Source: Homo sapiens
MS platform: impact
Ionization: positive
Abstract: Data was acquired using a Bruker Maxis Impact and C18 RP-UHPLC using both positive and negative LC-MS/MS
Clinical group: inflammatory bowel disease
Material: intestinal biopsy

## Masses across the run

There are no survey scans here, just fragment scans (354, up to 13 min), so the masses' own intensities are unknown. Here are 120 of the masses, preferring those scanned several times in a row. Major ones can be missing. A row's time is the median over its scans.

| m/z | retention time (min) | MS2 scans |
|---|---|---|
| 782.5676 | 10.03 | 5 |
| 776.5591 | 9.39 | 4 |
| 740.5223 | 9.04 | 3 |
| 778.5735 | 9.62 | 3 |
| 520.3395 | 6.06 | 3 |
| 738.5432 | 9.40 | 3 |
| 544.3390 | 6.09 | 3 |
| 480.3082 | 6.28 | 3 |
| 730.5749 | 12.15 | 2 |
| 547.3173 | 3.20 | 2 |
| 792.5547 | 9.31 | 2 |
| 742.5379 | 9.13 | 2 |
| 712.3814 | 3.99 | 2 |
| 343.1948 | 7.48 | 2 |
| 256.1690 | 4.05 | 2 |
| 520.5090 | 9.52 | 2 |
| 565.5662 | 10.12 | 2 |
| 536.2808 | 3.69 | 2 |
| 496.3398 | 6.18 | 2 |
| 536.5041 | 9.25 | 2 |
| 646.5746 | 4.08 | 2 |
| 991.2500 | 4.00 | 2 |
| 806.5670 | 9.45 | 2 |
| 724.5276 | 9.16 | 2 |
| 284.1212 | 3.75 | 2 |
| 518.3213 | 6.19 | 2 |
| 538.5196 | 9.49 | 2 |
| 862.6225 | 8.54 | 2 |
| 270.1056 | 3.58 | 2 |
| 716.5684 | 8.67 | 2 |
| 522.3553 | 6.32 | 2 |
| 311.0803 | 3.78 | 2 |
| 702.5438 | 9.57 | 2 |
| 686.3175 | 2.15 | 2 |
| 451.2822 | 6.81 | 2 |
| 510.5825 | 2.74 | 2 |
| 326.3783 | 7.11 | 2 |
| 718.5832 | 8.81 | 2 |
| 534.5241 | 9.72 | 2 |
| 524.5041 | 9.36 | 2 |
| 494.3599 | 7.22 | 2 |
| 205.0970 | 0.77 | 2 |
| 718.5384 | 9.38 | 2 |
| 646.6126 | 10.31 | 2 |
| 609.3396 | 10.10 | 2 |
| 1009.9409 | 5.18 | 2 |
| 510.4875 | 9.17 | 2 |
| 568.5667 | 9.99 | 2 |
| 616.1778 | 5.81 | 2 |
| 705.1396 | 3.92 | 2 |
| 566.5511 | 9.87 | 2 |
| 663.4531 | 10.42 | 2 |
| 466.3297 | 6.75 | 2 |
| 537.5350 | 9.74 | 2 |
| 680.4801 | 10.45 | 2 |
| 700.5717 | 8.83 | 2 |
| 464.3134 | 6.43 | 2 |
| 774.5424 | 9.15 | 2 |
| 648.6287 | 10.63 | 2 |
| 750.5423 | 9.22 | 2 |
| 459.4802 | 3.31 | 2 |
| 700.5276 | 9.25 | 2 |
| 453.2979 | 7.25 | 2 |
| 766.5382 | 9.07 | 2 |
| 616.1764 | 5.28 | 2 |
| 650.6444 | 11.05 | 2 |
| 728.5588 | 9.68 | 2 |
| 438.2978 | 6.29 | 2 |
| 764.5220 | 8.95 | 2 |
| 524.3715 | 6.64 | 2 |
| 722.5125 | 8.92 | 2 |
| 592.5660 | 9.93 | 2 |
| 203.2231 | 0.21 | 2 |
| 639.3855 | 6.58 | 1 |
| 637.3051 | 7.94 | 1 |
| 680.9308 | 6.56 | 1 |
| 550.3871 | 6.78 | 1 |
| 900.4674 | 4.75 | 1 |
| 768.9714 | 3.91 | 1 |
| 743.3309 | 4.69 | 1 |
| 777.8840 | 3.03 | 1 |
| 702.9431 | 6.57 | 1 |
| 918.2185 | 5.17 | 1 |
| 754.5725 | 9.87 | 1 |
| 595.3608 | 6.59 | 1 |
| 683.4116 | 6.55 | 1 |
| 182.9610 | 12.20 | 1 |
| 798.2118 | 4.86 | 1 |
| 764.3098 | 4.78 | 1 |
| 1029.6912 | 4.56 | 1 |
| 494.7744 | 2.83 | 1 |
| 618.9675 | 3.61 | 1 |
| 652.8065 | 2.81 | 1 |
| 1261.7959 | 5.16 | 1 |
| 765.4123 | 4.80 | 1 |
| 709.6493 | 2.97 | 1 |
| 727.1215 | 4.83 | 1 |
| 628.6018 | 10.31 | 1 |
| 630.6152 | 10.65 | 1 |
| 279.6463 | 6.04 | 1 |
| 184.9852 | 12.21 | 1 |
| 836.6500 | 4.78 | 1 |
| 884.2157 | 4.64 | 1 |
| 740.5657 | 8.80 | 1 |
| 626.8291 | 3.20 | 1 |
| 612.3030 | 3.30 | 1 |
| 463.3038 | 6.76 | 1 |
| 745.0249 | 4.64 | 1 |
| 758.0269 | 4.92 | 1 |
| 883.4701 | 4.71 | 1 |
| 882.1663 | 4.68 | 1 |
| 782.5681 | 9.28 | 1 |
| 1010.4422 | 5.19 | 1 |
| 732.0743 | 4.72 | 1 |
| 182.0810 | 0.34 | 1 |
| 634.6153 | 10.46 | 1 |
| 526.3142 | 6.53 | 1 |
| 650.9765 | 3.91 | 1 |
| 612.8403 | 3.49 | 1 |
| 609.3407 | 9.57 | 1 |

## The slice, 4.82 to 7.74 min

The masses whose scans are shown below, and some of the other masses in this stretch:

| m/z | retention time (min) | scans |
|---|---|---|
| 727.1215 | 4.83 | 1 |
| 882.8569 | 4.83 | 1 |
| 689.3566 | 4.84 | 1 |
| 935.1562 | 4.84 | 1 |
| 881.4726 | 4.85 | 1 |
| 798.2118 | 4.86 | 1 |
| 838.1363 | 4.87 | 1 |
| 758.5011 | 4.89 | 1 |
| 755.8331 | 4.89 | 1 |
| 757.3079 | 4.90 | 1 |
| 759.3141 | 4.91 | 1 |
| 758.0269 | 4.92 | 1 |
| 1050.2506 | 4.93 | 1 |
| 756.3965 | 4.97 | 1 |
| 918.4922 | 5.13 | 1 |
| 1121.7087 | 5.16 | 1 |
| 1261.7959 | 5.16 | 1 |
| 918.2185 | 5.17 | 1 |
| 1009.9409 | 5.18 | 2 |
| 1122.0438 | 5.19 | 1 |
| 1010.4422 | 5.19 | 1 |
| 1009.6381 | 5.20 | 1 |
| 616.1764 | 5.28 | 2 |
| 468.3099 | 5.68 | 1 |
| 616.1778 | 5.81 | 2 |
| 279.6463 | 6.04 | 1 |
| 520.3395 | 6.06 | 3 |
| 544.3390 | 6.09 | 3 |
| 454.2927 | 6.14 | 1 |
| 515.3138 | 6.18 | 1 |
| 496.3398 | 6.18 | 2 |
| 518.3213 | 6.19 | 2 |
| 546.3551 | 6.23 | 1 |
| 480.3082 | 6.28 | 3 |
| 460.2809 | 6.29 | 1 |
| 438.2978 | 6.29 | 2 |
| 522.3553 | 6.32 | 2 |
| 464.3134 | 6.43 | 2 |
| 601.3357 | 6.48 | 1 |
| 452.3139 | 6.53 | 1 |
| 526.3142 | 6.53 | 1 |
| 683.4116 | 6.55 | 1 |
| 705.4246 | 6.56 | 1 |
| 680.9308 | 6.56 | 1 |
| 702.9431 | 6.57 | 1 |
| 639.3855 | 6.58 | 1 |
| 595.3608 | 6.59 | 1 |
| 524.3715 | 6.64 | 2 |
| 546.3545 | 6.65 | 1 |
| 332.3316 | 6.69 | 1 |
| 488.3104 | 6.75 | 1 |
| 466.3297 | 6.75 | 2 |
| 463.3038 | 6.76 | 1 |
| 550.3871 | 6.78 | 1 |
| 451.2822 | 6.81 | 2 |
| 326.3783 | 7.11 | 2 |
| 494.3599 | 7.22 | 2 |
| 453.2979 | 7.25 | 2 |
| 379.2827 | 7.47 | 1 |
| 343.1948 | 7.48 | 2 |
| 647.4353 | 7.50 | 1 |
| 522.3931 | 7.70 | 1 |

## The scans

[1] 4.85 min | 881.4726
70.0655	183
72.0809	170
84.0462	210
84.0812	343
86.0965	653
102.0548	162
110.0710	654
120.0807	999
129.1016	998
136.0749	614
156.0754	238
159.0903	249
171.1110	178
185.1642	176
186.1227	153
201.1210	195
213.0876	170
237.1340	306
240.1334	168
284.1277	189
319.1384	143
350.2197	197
By mass alone: 120.0807 C8H10N+, 110.0710 C5H8N3+, 102.0548 C4H8NO2+, 86.0965 C5H12N+, 84.0812 C5H10N+, 72.0809 C4H10N+, 70.0655 C4H8N+. Commonly read as 120.0807 (phenylalanine immonium), 110.0710 (histidine immonium), 86.0965 (leucine or isoleucine immonium), though other structures fit. Formula: undetermined. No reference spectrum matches.

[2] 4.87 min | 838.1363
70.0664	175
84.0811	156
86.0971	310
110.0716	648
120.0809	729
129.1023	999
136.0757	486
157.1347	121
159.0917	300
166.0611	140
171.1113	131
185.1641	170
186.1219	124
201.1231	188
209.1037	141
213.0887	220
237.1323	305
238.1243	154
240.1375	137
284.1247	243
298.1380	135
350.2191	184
By mass alone: 159.0917 C10H11N2+, 136.0757 C8H10NO+, 129.1023 C6H13N2O+, 120.0809 C8H10N+, 86.0971 C5H12N+, 84.0811 C5H10N+. Commonly read as 159.0917 (tryptophan immonium), 136.0757 (tyrosine immonium), 120.0809 (phenylalanine immonium), though other structures fit. Formula: undetermined. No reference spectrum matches.

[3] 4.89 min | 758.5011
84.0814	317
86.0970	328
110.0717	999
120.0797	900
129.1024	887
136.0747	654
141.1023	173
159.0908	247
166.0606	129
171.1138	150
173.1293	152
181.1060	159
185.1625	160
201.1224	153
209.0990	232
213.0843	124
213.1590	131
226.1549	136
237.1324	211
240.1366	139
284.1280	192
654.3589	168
By mass alone: 159.0908 C10H11N2+, 141.1023 C7H13N2O+, 129.1024 C6H13N2O+, 86.0970 C5H12N+, 84.0814 C5H10N+. Commonly read as 159.0908 (tryptophan immonium), 86.0970 (leucine or isoleucine immonium), 84.0814 (lysine or pipecolate immonium), though other structures fit. Formula: undetermined. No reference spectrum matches.

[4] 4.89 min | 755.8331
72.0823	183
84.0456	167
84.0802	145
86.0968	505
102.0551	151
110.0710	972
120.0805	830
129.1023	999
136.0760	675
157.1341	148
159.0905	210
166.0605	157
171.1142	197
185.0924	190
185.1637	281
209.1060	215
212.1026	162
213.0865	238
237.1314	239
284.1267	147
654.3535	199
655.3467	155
By mass alone: 157.1341 C8H17N2O+, 136.0760 C8H10NO+, 129.1023 C6H13N2O+, 120.0805 C8H10N+, 110.0710 C5H8N3+, 102.0551 C4H8NO2+, 86.0968 C5H12N+, 84.0802 C5H10N+. Commonly read as 136.0760 (tyrosine immonium), 120.0805 (phenylalanine immonium), 110.0710 (histidine immonium), though other structures fit. Formula: undetermined. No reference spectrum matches.

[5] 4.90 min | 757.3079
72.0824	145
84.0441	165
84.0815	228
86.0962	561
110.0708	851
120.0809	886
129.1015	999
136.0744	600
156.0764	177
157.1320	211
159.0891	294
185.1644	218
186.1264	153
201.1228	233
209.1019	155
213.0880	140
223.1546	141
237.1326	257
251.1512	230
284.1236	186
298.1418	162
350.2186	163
By mass alone: 156.0764 C6H10N3O2+, 120.0809 C8H10N+, 110.0708 C5H8N3+, 86.0962 C5H12N+, 84.0815 C5H10N+, 84.0441 C4H6NO+. Commonly read as 120.0809 (phenylalanine immonium), 110.0708 (histidine immonium), 86.0962 (leucine or isoleucine immonium), though other structures fit. Formula: undetermined. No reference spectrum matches.

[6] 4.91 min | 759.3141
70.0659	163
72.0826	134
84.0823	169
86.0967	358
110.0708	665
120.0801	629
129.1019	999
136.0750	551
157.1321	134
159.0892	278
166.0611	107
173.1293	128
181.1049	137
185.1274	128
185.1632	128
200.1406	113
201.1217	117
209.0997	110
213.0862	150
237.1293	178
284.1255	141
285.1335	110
By mass alone: 120.0801 C8H10N+, 110.0708 C5H8N3+, 86.0967 C5H12N+. Commonly read as 120.0801 (phenylalanine immonium), 110.0708 (histidine immonium), 86.0967 (leucine or isoleucine immonium), though other structures fit. Formula: undetermined. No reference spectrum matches.

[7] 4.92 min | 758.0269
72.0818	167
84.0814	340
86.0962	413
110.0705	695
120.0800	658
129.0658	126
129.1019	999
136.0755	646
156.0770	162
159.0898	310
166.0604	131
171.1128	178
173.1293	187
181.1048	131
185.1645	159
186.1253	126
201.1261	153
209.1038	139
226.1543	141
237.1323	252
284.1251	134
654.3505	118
By mass alone: 171.1128 C8H15N2O2+, 136.0755 C8H10NO+, 129.0658 C5H9N2O2+, 120.0800 C8H10N+, 110.0705 C5H8N3+, 86.0962 C5H12N+, 84.0814 C5H10N+. Commonly read as 136.0755 (tyrosine immonium), 120.0800 (phenylalanine immonium), 110.0705 (histidine immonium), though other structures fit. Formula: undetermined. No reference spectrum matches.

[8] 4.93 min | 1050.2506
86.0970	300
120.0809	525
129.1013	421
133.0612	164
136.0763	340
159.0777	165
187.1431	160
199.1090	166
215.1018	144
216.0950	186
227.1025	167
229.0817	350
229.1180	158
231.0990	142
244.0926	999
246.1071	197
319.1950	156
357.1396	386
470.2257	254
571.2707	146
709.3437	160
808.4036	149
By mass alone: 136.0763 C8H10NO+, 120.0809 C8H10N+, 86.0970 C5H12N+. Commonly read as 136.0763 (tyrosine immonium), 120.0809 (phenylalanine immonium), 86.0970 (leucine or isoleucine immonium), though other structures fit. Formula: undetermined. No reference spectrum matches.

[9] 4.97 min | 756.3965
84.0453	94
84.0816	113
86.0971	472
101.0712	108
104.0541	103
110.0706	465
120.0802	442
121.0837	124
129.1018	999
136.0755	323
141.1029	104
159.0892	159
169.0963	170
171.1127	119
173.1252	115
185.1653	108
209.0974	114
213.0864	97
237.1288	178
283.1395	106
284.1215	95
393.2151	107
By mass alone: 171.1127 C8H15N2O2+, 141.1029 C7H13N2O+, 136.0755 C8H10NO+, 120.0802 C8H10N+, 110.0706 C5H8N3+, 101.0712 C4H9N2O+, 86.0971 C5H12N+. Commonly read as 136.0755 (tyrosine immonium), 120.0802 (phenylalanine immonium), 110.0706 (histidine immonium), though other structures fit. Formula: undetermined. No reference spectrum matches.

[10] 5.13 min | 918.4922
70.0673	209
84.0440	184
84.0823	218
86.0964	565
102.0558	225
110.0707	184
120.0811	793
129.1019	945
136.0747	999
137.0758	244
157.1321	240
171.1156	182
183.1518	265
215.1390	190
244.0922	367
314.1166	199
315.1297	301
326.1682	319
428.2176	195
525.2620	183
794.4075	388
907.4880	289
By mass alone: 120.0811 C8H10N+, 110.0707 C5H8N3+, 86.0964 C5H12N+, 84.0440 C4H6NO+. Commonly read as 120.0811 (phenylalanine immonium), 110.0707 (histidine immonium), 86.0964 (leucine or isoleucine immonium), though other structures fit. Formula: undetermined. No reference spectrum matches.

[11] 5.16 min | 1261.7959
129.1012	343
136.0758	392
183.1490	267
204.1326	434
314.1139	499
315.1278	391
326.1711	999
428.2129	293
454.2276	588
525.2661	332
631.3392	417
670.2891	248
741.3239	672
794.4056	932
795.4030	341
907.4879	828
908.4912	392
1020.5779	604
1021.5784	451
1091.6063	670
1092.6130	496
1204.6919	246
By mass alone: 136.0758 C8H10NO+. Commonly read as 136.0758 (tyrosine immonium), though other structures fit. Formula: undetermined. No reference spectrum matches.

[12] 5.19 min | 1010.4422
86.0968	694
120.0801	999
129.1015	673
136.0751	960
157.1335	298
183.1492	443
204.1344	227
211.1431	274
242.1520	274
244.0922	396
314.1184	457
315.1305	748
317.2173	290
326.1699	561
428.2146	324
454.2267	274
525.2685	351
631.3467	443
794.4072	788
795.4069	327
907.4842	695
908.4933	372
Best ion formula, uncertain: C43H68N11O13S2+.
Peaks:
86.0968 C5H12N+
120.0801 C8H10N+
129.1015 C6H13N2O+
136.0751 C8H10NO+
157.1335 C8H17N2O+
183.1492 C10H19N2O+
204.1344 C8H18N3O3+
211.1431 C11H19N2O2+
317.2173 C14H29N4O4+
907.4842 C41H67N10O13+ (loss of C2HNS2)

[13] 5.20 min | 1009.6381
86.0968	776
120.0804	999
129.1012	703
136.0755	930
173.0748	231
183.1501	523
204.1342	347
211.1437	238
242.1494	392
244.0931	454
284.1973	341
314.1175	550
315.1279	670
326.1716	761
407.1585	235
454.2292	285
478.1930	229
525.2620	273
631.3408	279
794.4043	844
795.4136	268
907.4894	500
By mass alone: 136.0755 C8H10NO+, 120.0804 C8H10N+, 86.0968 C5H12N+. Commonly read as 136.0755 (tyrosine immonium), 120.0804 (phenylalanine immonium), 86.0968 (leucine or isoleucine immonium), though other structures fit. Formula: undetermined. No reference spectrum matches.

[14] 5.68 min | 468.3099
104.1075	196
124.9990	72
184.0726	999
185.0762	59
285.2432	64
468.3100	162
lysophosphatidylcholine; LPC 14:0; C22H46NO7P; [M+H]+.
Peaks:
104.1075 C5H14NO+
124.9990 C2H6O4P+
184.0726 C5H15NO4P+
285.2432 C17H33O3+ (loss of C5H14NO4P)
468.3100 C22H47NO7P+ precursor

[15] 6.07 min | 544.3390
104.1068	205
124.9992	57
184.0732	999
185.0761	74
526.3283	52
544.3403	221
Lipid: LPC 20:4 (C28H50NO7P, [M+H]+).
Peaks:
104.1068 C5H14NO+
124.9992 C2H6O4P+
184.0732 C5H15NO4P+
526.3283 C28H49NO6P+ (loss of H2O)
544.3403 C28H51NO7P+ precursor

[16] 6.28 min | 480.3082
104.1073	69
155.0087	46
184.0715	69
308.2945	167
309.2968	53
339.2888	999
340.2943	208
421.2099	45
Ion formula C23H47NO7P+; adduct and structure open. Likely class: Glycerophospholipids.
Peaks:
104.1073 C5H14NO+
308.2945 C20H38NO+ (loss of C3H9O6P)
339.2888 C21H39O3+ (loss of C2H8NO4P)

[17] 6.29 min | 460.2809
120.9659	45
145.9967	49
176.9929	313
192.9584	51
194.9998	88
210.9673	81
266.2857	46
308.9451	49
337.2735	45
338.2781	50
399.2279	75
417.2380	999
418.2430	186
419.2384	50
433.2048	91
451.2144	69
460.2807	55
Tentatively the lipid LPE O-16:1 (C21H44NO6P, [M+Na]+).
Peaks:
145.9967 C2H6NNaO3P+
176.9929 C3H7NaO5P+
399.2279 C19H37NaO5P+ (loss of C2H7NO)
417.2380 C19H39NaO6P+ (loss of C2H5N)
460.2807 C21H44NNaO6P+ precursor

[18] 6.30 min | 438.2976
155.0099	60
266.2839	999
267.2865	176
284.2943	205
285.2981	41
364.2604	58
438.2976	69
Comes out with scan 17, and together they fit one molecule, C21H44NO6P, as [M+Na]+ there and [M+H]+ here. C21H44NO6P, seen as [M+H]+: LPE O-16:1. Double-bond position and branching are not determined.
Peaks:
155.0099 C3H8O5P+
266.2839 C18H36N+ (loss of C3H9O6P)
284.2943 C18H38NO+ (loss of C3H7O5P)
364.2604 C18H39NO4P+ (loss of C3H6O2)
438.2976 C21H45NO6P+ precursor

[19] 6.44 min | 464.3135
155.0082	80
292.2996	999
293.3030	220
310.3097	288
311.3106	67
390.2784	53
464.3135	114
Ion C23H47NO6P+, likely [M+H]+ of C23H46NO6P; structure open. Likely class: Glycerophospholipids.
Peaks:
292.2996 C20H38N+ (loss of C3H9O6P)
310.3097 C20H40NO+ (loss of C3H7O5P)
390.2784 C20H41NO4P+ (loss of C3H6O2)
464.3135 C23H47NO6P+ precursor
Candidates for C23H46NO6P [M+H]+, with the chance of each:
14% CCCCCC=CCC=CCCCCCCCCNCCOP(=O)(O)OCC(O)CO (in silico)
86% other

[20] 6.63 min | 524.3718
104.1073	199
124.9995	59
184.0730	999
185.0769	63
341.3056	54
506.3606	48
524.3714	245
lysophosphatidylcholine; LPC 18:0; C26H54NO7P; [M+H]+.
Peaks:
104.1073 C5H14NO+
124.9995 C2H6O4P+
184.0730 C5H15NO4P+
341.3056 C21H41O3+ (loss of C5H14NO4P)
506.3606 C26H53NO6P+ (loss of H2O)
524.3714 C26H55NO7P+ precursor

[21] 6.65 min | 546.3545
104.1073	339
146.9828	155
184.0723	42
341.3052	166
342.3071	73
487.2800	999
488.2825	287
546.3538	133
Appears at about the same time as scan 20, and the two masses fit one molecule, C26H54NO7P, as [M+H]+ there and [M+Na]+ here. LPC 18:0, C26H54NO7P, [M+Na]+ (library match).
Peaks:
104.1073 C5H14NO+
341.3052 C21H41O3+
487.2800 C23H45NaO7P+ (loss of C3H9N)
546.3538 C26H54NNaO7P+ precursor

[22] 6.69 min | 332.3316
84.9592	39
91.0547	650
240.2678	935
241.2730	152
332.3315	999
[M]+ of C23H42N: Benzyl-dimethyl-tetradecylammonium, CCCCCCCCCCCCCC[N+](C)(C)Cc1ccccc1, or an isomer much like it. Likely class: Benzene and substituted derivatives.
Peaks:
91.0547 C7H7+
240.2678 C16H34N+ (loss of C7H8)
332.3315 C23H42N+ precursor

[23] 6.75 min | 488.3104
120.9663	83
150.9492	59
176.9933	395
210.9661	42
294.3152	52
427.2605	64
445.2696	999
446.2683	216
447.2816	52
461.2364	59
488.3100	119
Likely the lipid LPE O-18:1 (C23H48NO6P, [M+Na]+). This ion alone may not settle the call.
Peaks:
294.3152 C20H40N+ (loss of C3H8NaO6P)
445.2696 C21H43NaO6P+ (loss of C2H5N)
488.3100 C23H48NNaO6P+ precursor

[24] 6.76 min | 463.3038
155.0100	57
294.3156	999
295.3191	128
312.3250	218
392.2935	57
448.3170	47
Best ion formula, uncertain: C25H44NaO6+. A better scan would help confirm this.

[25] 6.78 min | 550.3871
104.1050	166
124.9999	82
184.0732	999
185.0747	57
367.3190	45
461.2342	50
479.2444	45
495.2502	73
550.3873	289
[M+H]+ of LPC 20:1, C28H56NO7P.
Peaks:
124.9999 C2H6O4P+
184.0732 C5H15NO4P+
367.3190 C23H43O3+ (loss of C5H14NO4P)
550.3873 C28H57NO7P+ precursor

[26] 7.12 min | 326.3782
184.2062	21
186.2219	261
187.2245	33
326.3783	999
[M]+ of C22H48N: Didecyl-dimethylammonium, CCCCCCCCCC[N+](C)(C)CCCCCCCCCC, or an isomer much like it. Likely class: Organonitrogen compounds.
Peaks:
184.2062 C12H26N+ (loss of C10H22)
186.2219 C12H28N+ (loss of C10H20)
326.3783 C22H48N+ precursor

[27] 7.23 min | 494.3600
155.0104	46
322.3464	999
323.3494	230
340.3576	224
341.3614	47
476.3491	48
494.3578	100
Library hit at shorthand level: LPE O-20:1 | C25H52NO6P | [M+H]+. (ether lysophosphatidylethanolamine).
Peaks:
155.0104 C3H8O5P+
322.3464 C22H44N+ (loss of C3H9O6P)
340.3576 C22H46NO+ (loss of C3H7O5P)
476.3491 C25H51NO5P+ (loss of H2O)
494.3578 C25H53NO6P+ precursor

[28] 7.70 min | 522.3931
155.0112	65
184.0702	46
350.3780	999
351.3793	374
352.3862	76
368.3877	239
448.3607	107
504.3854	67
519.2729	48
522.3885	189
[M+H]+ of LPE O-22:1, C27H56NO6P; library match, given at the level the spectrum supports. Belongs to ether lysophosphatidylethanolamine.
Peaks:
350.3780 C24H48N+ (loss of C3H9O6P)
368.3877 C24H50NO+ (loss of C3H7O5P)
522.3885 C27H57NO6P+ precursor

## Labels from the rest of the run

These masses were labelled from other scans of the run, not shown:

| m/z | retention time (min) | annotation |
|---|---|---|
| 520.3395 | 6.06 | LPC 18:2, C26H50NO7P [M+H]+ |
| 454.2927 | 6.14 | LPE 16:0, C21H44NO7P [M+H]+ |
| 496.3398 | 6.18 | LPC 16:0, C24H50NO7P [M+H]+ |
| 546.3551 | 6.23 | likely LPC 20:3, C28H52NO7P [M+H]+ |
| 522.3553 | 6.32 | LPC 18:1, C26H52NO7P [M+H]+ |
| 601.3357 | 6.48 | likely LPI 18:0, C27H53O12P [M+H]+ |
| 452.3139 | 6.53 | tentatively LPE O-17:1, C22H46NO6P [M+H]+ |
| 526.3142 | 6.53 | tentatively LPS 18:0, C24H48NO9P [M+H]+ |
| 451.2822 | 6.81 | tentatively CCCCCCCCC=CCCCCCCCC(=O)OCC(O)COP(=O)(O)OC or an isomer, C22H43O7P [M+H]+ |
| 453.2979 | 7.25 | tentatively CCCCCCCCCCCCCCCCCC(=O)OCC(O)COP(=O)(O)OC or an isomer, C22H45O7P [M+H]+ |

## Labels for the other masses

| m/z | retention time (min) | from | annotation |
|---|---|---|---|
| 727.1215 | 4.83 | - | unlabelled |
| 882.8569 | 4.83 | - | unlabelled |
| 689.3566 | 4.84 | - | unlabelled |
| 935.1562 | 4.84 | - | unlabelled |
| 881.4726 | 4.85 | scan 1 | unlabelled |
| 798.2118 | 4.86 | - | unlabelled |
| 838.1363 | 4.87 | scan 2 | unlabelled |
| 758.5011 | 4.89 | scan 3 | unlabelled |
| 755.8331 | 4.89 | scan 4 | unlabelled |
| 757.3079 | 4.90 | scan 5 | unlabelled |
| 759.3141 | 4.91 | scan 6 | unlabelled |
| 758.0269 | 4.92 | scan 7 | unlabelled |
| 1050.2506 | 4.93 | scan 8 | unlabelled |
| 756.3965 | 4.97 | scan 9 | unlabelled |
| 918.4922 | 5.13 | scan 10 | unlabelled |
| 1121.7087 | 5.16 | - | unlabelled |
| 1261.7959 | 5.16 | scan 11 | unlabelled |
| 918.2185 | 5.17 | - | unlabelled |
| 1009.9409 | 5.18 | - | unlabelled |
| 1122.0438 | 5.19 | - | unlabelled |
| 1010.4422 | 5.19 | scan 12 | tentatively C43H68N11O13S2+ |
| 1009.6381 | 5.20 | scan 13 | unlabelled |
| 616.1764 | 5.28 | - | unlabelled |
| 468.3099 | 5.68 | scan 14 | LPC 14:0, C22H46NO7P [M+H]+ |
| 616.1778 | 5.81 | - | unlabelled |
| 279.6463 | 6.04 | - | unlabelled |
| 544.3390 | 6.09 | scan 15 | LPC 20:4, C28H50NO7P [M+H]+ |
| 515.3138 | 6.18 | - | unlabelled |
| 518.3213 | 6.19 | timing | probably [M+Na]+ of the molecule that gives 496.3398 (LPC 16:0) |
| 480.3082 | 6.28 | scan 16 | C23H47NO7P+ |
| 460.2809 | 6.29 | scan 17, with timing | probably [M+Na]+ of the molecule that gives 438.2978 (putatively LPE O-16:1) |
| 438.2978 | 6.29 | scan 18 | putatively LPE O-16:1, C21H44NO6P [M+H]+ |
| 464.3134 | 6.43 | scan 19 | probably C23H46NO6P [M+H]+ |
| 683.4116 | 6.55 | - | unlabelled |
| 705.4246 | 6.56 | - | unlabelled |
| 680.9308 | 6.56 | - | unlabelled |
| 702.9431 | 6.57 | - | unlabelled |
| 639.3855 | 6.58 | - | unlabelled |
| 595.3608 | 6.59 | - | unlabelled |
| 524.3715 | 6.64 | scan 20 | LPC 18:0, C26H54NO7P [M+H]+ |
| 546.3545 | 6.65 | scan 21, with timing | probably [M+Na]+ of the molecule that gives 524.3715 (LPC 18:0) |
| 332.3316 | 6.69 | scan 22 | Benzyl-dimethyl-tetradecylammonium or an isomer, C23H42N [M]+, usually a lab contaminant |
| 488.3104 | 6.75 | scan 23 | likely LPE O-18:1, C23H48NO6P [M+Na]+ |
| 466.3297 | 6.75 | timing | probably [M+H]+ of the molecule that gives 488.3104 (likely LPE O-18:1) |
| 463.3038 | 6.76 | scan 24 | tentatively C25H44NaO6+ |
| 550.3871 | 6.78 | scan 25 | LPC 20:1, C28H56NO7P [M+H]+ |
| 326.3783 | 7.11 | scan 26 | Didecyl-dimethylammonium or an isomer, C22H48N [M]+, usually a lab contaminant |
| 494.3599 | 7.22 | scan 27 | putatively LPE O-20:1, C25H52NO6P [M+H]+ |
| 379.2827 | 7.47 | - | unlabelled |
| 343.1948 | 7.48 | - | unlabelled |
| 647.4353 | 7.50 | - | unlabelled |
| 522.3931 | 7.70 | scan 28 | putatively LPE O-22:1, C27H56NO6P [M+H]+ |

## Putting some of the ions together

- At 6.18 min, 2 masses probably come from one molecule, LPC 16:0 (C24H50NO7P): 496.3398 [M+H]+ and 518.3213 [M+Na]+.
- At 6.29 min, 2 masses probably come from one molecule, putatively LPE O-16:1 (C21H44NO6P): 438.2978 [M+H]+ and 460.2809 [M+Na]+.
- At 6.64 min, 2 masses probably come from one molecule, LPC 18:0 (C26H54NO7P): 524.3715 [M+H]+ and 546.3545 [M+Na]+.
- At 6.75 min, 2 masses probably come from one molecule, likely LPE O-18:1 (C23H48NO6P): 488.3104 [M+Na]+ and 466.3297 [M+H]+.